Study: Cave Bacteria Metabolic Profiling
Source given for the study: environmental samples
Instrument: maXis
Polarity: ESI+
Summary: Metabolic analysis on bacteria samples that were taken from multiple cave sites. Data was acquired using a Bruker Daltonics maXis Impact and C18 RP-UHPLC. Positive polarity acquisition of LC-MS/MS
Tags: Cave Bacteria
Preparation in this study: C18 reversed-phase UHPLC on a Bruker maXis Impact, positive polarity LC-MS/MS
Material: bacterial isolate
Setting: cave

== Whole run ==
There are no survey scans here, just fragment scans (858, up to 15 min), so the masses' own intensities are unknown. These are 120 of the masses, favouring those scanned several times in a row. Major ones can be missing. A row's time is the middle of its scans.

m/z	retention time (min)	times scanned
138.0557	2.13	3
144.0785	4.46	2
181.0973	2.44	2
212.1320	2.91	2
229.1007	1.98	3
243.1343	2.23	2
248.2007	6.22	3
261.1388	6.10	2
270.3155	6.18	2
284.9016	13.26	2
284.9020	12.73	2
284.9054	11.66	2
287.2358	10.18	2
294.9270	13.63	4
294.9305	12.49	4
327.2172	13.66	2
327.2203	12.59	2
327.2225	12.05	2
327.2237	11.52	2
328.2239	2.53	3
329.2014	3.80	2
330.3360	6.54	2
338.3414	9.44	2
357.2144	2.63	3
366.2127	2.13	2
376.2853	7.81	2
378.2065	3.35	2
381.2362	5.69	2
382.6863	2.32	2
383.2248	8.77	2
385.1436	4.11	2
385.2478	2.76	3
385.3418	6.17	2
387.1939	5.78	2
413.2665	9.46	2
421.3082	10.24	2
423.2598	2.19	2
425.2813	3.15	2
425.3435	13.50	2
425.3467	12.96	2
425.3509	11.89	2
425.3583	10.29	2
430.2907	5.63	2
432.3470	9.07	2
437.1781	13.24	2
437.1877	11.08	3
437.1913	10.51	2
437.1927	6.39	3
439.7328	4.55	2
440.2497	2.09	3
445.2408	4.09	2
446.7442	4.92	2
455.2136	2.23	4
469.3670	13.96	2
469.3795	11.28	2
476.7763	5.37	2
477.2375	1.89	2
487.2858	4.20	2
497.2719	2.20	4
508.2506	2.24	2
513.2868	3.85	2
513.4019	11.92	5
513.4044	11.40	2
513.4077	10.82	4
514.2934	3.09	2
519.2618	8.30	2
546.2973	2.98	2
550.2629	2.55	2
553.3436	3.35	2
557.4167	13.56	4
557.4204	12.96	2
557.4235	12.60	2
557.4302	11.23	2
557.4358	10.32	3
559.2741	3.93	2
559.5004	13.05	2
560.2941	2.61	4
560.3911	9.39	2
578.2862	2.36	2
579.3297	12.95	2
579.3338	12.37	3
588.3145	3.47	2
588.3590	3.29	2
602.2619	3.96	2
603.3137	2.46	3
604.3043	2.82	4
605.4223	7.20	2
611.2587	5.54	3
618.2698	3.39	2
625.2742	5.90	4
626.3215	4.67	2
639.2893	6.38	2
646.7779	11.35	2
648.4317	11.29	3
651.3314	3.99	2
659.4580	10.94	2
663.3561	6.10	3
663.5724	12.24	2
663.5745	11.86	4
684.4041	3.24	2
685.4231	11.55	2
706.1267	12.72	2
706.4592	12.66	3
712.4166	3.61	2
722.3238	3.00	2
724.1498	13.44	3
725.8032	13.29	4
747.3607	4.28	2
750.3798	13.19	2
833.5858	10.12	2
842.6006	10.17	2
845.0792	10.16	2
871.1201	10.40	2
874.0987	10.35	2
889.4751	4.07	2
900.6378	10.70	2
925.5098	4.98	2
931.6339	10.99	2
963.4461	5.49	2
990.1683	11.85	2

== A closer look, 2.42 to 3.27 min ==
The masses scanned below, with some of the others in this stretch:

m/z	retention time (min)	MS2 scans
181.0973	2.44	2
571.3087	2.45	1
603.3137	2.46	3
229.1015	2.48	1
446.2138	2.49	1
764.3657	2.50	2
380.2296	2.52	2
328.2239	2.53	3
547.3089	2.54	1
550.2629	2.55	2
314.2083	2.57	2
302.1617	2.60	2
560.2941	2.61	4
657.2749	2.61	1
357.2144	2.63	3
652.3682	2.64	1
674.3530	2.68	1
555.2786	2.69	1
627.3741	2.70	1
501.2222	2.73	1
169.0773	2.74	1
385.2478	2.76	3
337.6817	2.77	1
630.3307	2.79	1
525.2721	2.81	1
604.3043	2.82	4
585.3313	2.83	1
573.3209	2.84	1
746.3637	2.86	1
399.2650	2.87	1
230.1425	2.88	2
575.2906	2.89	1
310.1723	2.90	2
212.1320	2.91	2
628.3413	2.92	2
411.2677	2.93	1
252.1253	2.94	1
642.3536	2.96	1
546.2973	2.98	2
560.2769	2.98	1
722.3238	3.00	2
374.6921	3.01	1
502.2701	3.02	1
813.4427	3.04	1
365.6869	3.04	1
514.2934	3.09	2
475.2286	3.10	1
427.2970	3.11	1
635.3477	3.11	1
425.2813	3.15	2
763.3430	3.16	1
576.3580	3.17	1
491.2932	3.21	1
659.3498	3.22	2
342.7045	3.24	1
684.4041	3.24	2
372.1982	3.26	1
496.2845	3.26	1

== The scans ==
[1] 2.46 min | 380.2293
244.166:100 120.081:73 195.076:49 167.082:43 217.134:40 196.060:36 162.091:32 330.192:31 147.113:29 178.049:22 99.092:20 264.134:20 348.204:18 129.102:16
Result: Neutral losses: CH4O to 348.204. Low-mass fragments fit 99.092 C5H11N2+.

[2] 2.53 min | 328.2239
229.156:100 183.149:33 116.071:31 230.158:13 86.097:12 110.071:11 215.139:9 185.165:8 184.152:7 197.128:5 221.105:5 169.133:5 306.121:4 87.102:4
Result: Tentatively Diprotin B, CC(C)CC(NC(=O)C1CCCN1C(=O)C(N)C(C)C)C(=O)O or a related isomer (C16H29N3O4, [M+H]+).
Ranked candidates for C16H29N3O4 [M+H]+: Diprotin B, CC(C)CC(NC(=O)C1CCCN1C(=O)C(N)C(C)C)C(=O)O (26%); CCC(C)C(NC(=O)C1CCCN1C(=O)C(N)C(C)C)C(=O)O (14%); none of these (60%)
Fragment ions: m/z 229.156 C11H21N2O3+ (loss of C5H9NO); m/z 215.139 C10H19N2O3+; m/z 197.128 C10H17N2O2+; m/z 185.165 C10H21N2O+; m/z 183.149 C10H19N2O+; m/z 169.133 C9H17N2O+; m/z 116.071 C5H10NO2+; m/z 110.071 C5H8N3+; m/z 86.097 C5H12N+

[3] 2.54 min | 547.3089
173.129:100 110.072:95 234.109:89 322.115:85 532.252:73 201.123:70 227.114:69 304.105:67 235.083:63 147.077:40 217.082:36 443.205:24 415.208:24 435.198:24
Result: Likely formula C23H42N6O9 ([M+H]+, ion C23H43N6O9+).
Fragment ions: m/z 443.205 C20H31N2O9+; m/z 322.115 C12H20NO9+; m/z 304.105 C12H18NO8+; m/z 234.109 C8H16N3O5+; m/z 201.123 C9H17N2O3+; m/z 173.129 C8H17N2O2+; m/z 147.077 C5H11N2O3+; m/z 110.072 C5H8N3+

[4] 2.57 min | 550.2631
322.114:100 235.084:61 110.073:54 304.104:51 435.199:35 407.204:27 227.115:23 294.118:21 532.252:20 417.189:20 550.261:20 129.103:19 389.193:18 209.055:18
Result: Likely formula C24H35N7O8 ([M+H]+, ion C24H36N7O8+). A better scan would help confirm this.
Fragment ions: m/z 550.261 C24H36N7O8+ precursor; m/z 532.252 C24H34N7O7+ (loss of H2O); m/z 129.103 C6H13N2O+

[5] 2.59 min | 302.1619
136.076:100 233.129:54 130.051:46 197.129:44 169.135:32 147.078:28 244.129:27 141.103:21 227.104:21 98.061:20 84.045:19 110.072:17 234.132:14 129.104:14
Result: Not annotated.

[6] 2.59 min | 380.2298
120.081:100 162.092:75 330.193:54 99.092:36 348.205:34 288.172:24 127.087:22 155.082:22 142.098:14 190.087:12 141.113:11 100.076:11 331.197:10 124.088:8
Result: Neutral losses: CH4O to 348.205. Low-mass fragments fit 99.092 C5H11N2+.

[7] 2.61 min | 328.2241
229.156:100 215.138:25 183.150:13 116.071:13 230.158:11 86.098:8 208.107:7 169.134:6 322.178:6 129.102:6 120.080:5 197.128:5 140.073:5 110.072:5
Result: Tentatively CCC(C)C(NC(=O)C1CCCN1C(=O)C(N)C(C)C)C(=O)O or a related isomer (C16H29N3O4, [M+H]+).
Ranked candidates for C16H29N3O4 [M+H]+: CCC(C)C(NC(=O)C1CCCN1C(=O)C(N)C(C)C)C(=O)O (15%); Diprotin B, CC(C)CC(NC(=O)C1CCCN1C(=O)C(N)C(C)C)C(=O)O (15%); none of these (70%)
Fragment ions: m/z 229.156 C11H21N2O3+ (loss of C5H9NO); m/z 215.138 C10H19N2O3+; m/z 197.128 C10H17N2O2+; m/z 183.150 C10H19N2O+; m/z 169.134 C9H17N2O+; m/z 140.073 C7H10NO2+; m/z 129.102 C6H13N2O+; m/z 120.080 C8H10N+; m/z 116.071 C5H10NO2+; m/z 110.072 C5H8N3+; m/z 86.098 C5H12N+

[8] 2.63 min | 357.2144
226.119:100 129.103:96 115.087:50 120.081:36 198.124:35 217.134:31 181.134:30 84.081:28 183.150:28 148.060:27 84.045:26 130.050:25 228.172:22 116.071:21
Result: Likely formula C16H28N4O5 ([M+H]+, ion C16H29N4O5+).
Ranked candidates for C16H28N4O5 [M+H]+: Pro-Gln-Ile, CCC(C)C(NC(=O)C(CCC(N)=O)NC(=O)C1CCCN1)C(=O)O (16%); none of these (84%)
Fragment ions: m/z 228.172 C11H22N3O2+; m/z 226.119 C10H16N3O3+; m/z 217.134 C13H17N2O+; m/z 198.124 C9H16N3O2+; m/z 183.150 C10H19N2O+; m/z 181.134 C10H17N2O+; m/z 148.060 C5H10NO4+; m/z 130.050 C5H8NO3+; m/z 129.103 C6H13N2O+; m/z 120.081 C8H10N+; m/z 116.071 C5H10NO2+; m/z 115.087 C5H11N2O+; m/z 84.081 C5H10N+; m/z 84.045 C4H6NO+

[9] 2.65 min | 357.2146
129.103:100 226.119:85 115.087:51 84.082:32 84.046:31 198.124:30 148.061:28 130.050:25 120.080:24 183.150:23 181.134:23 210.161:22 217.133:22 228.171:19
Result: Likely formula C16H28N4O5 ([M+H]+, ion C16H29N4O5+).
Ranked candidates for C16H28N4O5 [M+H]+: Pro-Gln-Ile, CCC(C)C(NC(=O)C(CCC(N)=O)NC(=O)C1CCCN1)C(=O)O (16%); none of these (84%)
Fragment ions: m/z 228.171 C11H22N3O2+; m/z 226.119 C10H16N3O3+; m/z 217.133 C13H17N2O+; m/z 210.161 C11H20N3O+; m/z 198.124 C9H16N3O2+; m/z 183.150 C10H19N2O+; m/z 181.134 C10H17N2O+; m/z 148.061 C5H10NO4+; m/z 130.050 C5H8NO3+; m/z 129.103 C6H13N2O+; m/z 120.080 C8H10N+; m/z 115.087 C5H11N2O+; m/z 84.082 C5H10N+; m/z 84.046 C4H6NO+

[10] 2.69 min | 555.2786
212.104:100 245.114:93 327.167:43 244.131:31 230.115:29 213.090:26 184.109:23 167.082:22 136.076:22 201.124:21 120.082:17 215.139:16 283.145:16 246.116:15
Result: Likely formula C24H38N6O9 ([M+H]+, ion C24H39N6O9+).
Fragment ions: m/z 230.115 C9H16N3O4+; m/z 215.139 C10H19N2O3+; m/z 212.104 C9H14N3O3+; m/z 201.124 C9H17N2O3+; m/z 184.109 C8H14N3O2+; m/z 167.082 C8H11N2O2+; m/z 136.076 C8H10NO+; m/z 120.082 C8H10N+

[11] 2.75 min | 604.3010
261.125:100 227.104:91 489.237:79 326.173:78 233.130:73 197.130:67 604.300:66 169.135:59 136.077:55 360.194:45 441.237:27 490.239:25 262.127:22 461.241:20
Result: [M+H]+ of C29H41N5O9; probably beta-casochemotide-1, CC(C)C(NC(=O)C1CCCN1C(=O)C(N)Cc1ccc(O)cc1)C(=O)NC(CCC(=O)O)C(=O)N1CCCC1C(=O)O or a near isomer. Class: Polypeptides.
Fragment ions: m/z 604.300 C29H42N5O9+ precursor; m/z 489.237 C24H33N4O7+; m/z 227.104 C10H15N2O4+; m/z 197.130 C10H17N2O2+; m/z 169.135 C9H17N2O+; m/z 136.077 C8H10NO+

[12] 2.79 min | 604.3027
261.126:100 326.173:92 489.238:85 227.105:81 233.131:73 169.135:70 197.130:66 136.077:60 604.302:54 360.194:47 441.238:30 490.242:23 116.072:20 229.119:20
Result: [M+H]+ of C29H41N5O9; probably beta-casochemotide-1, CC(C)C(NC(=O)C1CCCN1C(=O)C(N)Cc1ccc(O)cc1)C(=O)NC(CCC(=O)O)C(=O)N1CCCC1C(=O)O or a near isomer. Class: Polypeptides.
Fragment ions: m/z 604.302 C29H42N5O9+ precursor; m/z 489.238 C24H33N4O7+; m/z 229.119 C10H17N2O4+; m/z 197.130 C10H17N2O2+; m/z 169.135 C9H17N2O+; m/z 136.077 C8H10NO+; m/z 116.072 C5H10NO2+

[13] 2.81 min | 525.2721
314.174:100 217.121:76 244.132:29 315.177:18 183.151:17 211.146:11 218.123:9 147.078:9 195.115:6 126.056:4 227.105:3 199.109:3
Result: Likely formula C23H36N6O8 ([M+H]+, ion C23H37N6O8+). Class: Polypeptides. A better scan would help confirm this.
Fragment ions: m/z 183.151 C10H19N2O+; m/z 147.078 C5H11N2O3+

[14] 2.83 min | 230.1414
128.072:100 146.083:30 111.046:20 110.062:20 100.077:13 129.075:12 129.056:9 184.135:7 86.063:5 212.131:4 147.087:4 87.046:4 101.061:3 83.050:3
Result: Likely formula C11H19NO4 ([M+H]+, ion C11H20NO4+).
Fragment ions: m/z 212.131 C11H18NO3+ (loss of H2O); m/z 184.135 C10H18NO2+ (loss of CH2O2); m/z 146.083 C6H12NO3+ (loss of C5H8O); m/z 129.056 C6H9O3+; m/z 128.072 C6H10NO2+; m/z 111.046 C6H7O2+; m/z 110.062 C6H8NO+; m/z 100.077 C5H10NO+

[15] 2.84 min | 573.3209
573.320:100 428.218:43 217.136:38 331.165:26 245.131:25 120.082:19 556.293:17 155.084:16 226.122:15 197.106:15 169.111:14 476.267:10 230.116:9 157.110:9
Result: Likely formula C27H40N8O6 ([M+H]+, ion C27H41N8O6+). Class: Polypeptides.
Fragment ions: m/z 573.320 C27H41N8O6+ precursor; m/z 556.293 C27H38N7O6+ (loss of NH3); m/z 476.267 C22H34N7O5+ (loss of C5H7NO); m/z 226.122 C15H16NO+; m/z 217.136 C13H17N2O+; m/z 197.106 C13H13N2+; m/z 120.082 C8H10N+

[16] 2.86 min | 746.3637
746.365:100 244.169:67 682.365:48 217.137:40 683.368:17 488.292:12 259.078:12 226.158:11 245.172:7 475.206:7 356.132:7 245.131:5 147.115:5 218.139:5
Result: Unknown.

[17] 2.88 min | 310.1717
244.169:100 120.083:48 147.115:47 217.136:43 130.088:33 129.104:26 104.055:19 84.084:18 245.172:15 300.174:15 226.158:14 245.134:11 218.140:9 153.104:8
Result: Low-mass fragments fit 153.104 C8H13N2O+, 130.088 C6H12NO2+.

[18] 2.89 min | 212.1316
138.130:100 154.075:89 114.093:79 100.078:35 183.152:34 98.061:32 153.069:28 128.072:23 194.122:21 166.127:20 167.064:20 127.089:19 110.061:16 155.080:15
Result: Neutral losses: H2O to 194.122, CH2O2 to 166.127, C2H2O3 to 138.130. Low-mass fragments fit 128.072 C6H10NO2+.

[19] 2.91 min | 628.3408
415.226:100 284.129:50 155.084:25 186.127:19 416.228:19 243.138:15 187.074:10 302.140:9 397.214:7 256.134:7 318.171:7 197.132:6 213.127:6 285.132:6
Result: Tentative formulas, best first: C35H51NO7P+, score 0.19.

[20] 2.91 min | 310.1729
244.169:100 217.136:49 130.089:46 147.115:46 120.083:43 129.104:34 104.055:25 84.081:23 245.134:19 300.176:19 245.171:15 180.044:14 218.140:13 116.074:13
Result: Tentative composition C13H25N3NaO4+. Another ion of the same compound would help confirm this.

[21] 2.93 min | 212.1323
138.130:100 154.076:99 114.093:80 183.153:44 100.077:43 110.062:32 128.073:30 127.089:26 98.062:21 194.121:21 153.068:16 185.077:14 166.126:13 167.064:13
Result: Neutral losses: H2O to 194.121, CH2O2 to 166.126, C2H2O3 to 138.130. Low-mass fragments fit 114.093 C6H12NO+, 98.062 C5H8NO+.

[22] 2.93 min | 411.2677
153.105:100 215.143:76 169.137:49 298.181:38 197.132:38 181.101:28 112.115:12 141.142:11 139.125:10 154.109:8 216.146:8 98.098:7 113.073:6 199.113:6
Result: Low-mass fragments fit 113.073 C5H9N2O+, 98.098 C6H12N+.

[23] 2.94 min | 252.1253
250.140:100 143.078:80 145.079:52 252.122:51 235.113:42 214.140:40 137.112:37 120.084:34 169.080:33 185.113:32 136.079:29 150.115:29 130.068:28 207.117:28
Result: Elutes with scan 14, and together they fit one molecule, C11H19NO4, as [M+H]+ there and [M+Na]+ here. Without that clue: Neutral losses: C5H8O4 to 120.084.

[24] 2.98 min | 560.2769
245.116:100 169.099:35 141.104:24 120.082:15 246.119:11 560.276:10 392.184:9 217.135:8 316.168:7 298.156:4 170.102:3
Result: [M+H]+ of C27H37N5O8; probably CC(N)C(=O)N1CCCC1C(=O)NC(Cc1ccccc1)C(=O)N1CCCC1C(=O)NC(CCC(=O)O)C(=O)O or a near isomer.
Fragment ions: m/z 560.276 C27H38N5O8+ precursor; m/z 245.116 C15H17O3+; m/z 217.135 C13H17N2O+; m/z 169.099 C8H13N2O2+; m/z 141.104 C7H13N2O+; m/z 120.082 C8H10N+

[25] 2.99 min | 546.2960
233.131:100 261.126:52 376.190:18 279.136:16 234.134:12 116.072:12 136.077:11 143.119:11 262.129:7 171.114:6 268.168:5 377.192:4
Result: Tentatively CC(N)C(=O)NC(C(=O)N1CCCC1C(=O)NC(Cc1ccc(O)cc1)C(=O)N1CCCC1C(=O)O)C(C)C or a related isomer (C27H39N5O7, [M+H]+). Class: Polypeptides.
Fragment ions: m/z 171.114 C8H15N2O2+; m/z 143.119 C7H15N2O+; m/z 136.077 C8H10NO+; m/z 116.072 C5H10NO2+

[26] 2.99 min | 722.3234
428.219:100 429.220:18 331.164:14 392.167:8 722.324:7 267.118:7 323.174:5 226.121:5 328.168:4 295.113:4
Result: Tentative composition C32H48N7O10S+. A better scan would help confirm this.
Ranked candidates for C32H47N7O10S [M+H]+: CS(=O)CCC(N)C(=O)NC(Cc1ccccc1)C(=O)N1CCCC1C(=O)N1CCCC1C(=O)NC(CCC(N)=O)C(=O)NC(CO)C(=O)O (in silico) (13%); none of these (87%)

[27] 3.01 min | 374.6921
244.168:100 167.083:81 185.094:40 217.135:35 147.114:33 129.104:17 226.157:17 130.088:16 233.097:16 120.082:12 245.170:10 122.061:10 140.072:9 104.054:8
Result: Unassigned.

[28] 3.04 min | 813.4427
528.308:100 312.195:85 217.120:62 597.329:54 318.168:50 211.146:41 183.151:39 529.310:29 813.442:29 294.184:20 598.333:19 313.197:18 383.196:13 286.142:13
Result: Likely formula C36H60N8O13 ([M+H]+, ion C36H61N8O13+).
Fragment ions: m/z 813.442 C36H61N8O13+ precursor; m/z 183.151 C10H19N2O+

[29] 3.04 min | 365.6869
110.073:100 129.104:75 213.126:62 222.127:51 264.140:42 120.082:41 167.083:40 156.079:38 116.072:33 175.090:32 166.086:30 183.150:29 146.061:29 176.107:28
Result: Low-mass fragments fit 129.104 C6H13N2O+, 116.072 C5H10NO2+.

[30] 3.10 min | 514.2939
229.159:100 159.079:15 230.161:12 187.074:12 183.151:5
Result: Ion formula C23H40N5O8+; adduct and structure open.
Fragment ions: m/z 229.159 C16H21O+; m/z 183.151 C10H19N2O+

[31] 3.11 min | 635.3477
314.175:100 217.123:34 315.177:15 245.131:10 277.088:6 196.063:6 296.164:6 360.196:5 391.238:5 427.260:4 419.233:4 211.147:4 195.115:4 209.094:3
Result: Tentative composition C30H47N6O9+. A better scan would help confirm this.
Fragment ions: m/z 419.233 C21H31N4O5+; m/z 314.175 C19H24NO3+; m/z 217.123 C14H17O2+

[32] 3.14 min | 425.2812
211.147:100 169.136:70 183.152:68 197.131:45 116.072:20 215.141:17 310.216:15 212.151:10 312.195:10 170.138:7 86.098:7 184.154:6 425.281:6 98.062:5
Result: Likely formula C21H36N4O5 ([M+H]+, ion C21H37N4O5+). A better scan would help confirm this.
Ranked candidates for C21H36N4O5 [M+H]+: CC(C)CC(N)C(=O)N1CCCC1C(=O)NC(C(=O)N1CCCC1C(=O)O)C(C)C (in silico) (12%); CCC(C)C(N)C(=O)N1CCCC1C(=O)NC(C(=O)N1CCCC1C(=O)O)C(C)C (in silico) (4%); none of these (84%)
Fragment ions: m/z 211.147 C16H19+; m/z 116.072 C5H10NO2+; m/z 86.098 C5H12N+

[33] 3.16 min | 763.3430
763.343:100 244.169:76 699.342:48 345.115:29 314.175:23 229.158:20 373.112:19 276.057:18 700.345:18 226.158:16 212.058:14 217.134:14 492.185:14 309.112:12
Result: Tentative composition C35H51N6O11S+.
Fragment ions: m/z 763.343 C35H51N6O11S+ precursor; m/z 244.169 C16H22NO+; m/z 229.158 C16H21O+; m/z 226.158 C16H20N+; m/z 217.134 C13H17N2O+

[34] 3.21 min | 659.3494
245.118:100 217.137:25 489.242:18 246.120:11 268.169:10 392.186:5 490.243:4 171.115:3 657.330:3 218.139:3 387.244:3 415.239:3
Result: [M+H]+ of C32H46N6O9; probably CC(NC(=O)C(N)C(C)C)C(=O)N1CCCC1C(=O)NC(Cc1ccccc1)C(=O)N1CCCC1C(=O)NC(CCC(=O)O)C(=O)O or a near isomer. Class: Carboxylic acids and derivatives.
Fragment ions: m/z 268.169 C18H22NO+

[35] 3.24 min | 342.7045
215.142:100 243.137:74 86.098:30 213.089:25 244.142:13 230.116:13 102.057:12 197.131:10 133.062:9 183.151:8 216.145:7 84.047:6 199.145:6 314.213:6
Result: Low-mass fragments fit 102.057 C4H8NO2+, 86.098 C5H12N+. Possible markers: 86.098 (leucine or isoleucine immonium).

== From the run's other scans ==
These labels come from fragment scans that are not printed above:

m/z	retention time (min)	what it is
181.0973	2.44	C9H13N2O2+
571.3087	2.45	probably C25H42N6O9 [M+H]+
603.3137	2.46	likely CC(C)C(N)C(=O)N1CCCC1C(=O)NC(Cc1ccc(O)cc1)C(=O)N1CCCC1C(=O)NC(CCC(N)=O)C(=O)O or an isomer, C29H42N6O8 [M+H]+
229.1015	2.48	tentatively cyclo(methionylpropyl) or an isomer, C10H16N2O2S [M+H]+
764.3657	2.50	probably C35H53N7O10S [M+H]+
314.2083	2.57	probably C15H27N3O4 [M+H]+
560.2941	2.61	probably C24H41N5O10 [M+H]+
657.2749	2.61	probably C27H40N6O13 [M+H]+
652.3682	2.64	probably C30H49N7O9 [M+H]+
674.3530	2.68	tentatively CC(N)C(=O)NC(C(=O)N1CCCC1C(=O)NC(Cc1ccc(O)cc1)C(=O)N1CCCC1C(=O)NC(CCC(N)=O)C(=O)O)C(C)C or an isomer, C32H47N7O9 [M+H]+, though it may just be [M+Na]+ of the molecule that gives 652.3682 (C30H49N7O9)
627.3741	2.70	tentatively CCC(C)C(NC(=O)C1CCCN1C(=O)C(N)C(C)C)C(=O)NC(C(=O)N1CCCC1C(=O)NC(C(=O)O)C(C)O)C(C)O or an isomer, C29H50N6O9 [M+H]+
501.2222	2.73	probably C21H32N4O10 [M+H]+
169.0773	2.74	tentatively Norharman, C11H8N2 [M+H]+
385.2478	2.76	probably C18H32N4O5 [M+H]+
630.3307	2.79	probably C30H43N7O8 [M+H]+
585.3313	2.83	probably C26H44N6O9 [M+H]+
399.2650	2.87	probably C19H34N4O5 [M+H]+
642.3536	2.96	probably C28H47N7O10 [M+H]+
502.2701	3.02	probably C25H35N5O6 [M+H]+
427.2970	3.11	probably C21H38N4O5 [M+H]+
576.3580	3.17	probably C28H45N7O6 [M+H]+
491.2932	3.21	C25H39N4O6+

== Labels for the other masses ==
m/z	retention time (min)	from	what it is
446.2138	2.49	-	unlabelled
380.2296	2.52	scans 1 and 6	unlabelled
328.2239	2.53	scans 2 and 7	tentatively Diprotin B or an isomer, C16H29N3O4 [M+H]+
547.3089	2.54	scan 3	probably C23H42N6O9 [M+H]+
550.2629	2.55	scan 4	probably C24H35N7O8 [M+H]+
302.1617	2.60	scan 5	unlabelled
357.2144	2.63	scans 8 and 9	probably C16H28N4O5 [M+H]+
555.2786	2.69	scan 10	probably C24H38N6O9 [M+H]+
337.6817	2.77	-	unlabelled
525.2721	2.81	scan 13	probably C23H36N6O8 [M+H]+
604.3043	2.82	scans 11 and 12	likely beta-casochemotide-1 or an isomer, C29H41N5O9 [M+H]+
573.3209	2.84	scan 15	probably C27H40N8O6 [M+H]+
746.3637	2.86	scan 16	unlabelled
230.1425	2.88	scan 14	probably C11H19NO4 [M+H]+
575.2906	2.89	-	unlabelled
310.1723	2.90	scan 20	tentatively C13H25N3NaO4+
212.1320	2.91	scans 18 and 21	unlabelled
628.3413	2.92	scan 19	unlabelled
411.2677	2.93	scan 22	unlabelled
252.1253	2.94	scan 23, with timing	probably [M+Na]+ of the molecule that gives 230.1425 (C11H19NO4)
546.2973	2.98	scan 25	tentatively CC(N)C(=O)NC(C(=O)N1CCCC1C(=O)NC(Cc1ccc(O)cc1)C(=O)N1CCCC1C(=O)O)C(C)C or an isomer, C27H39N5O7 [M+H]+
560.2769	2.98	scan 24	likely CC(N)C(=O)N1CCCC1C(=O)NC(Cc1ccccc1)C(=O)N1CCCC1C(=O)NC(CCC(=O)O)C(=O)O or an isomer, C27H37N5O8 [M+H]+
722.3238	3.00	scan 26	tentatively C32H48N7O10S+
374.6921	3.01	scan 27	unlabelled
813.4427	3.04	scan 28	probably C36H60N8O13 [M+H]+
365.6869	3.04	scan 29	unlabelled
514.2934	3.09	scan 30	C23H40N5O8+
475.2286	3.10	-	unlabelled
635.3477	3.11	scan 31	tentatively C30H47N6O9+
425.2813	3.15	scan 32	probably C21H36N4O5 [M+H]+
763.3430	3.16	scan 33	tentatively C35H51N6O11S+
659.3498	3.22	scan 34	likely CC(NC(=O)C(N)C(C)C)C(=O)N1CCCC1C(=O)NC(Cc1ccccc1)C(=O)N1CCCC1C(=O)NC(CCC(=O)O)C(=O)O or an isomer, C32H46N6O9 [M+H]+
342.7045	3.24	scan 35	unlabelled
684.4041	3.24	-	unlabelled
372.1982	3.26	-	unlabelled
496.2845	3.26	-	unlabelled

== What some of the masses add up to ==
- At 2.88 min, 2 masses probably come from one molecule, C11H19NO4: 230.1425 [M+H]+ and 252.1253 [M+Na]+.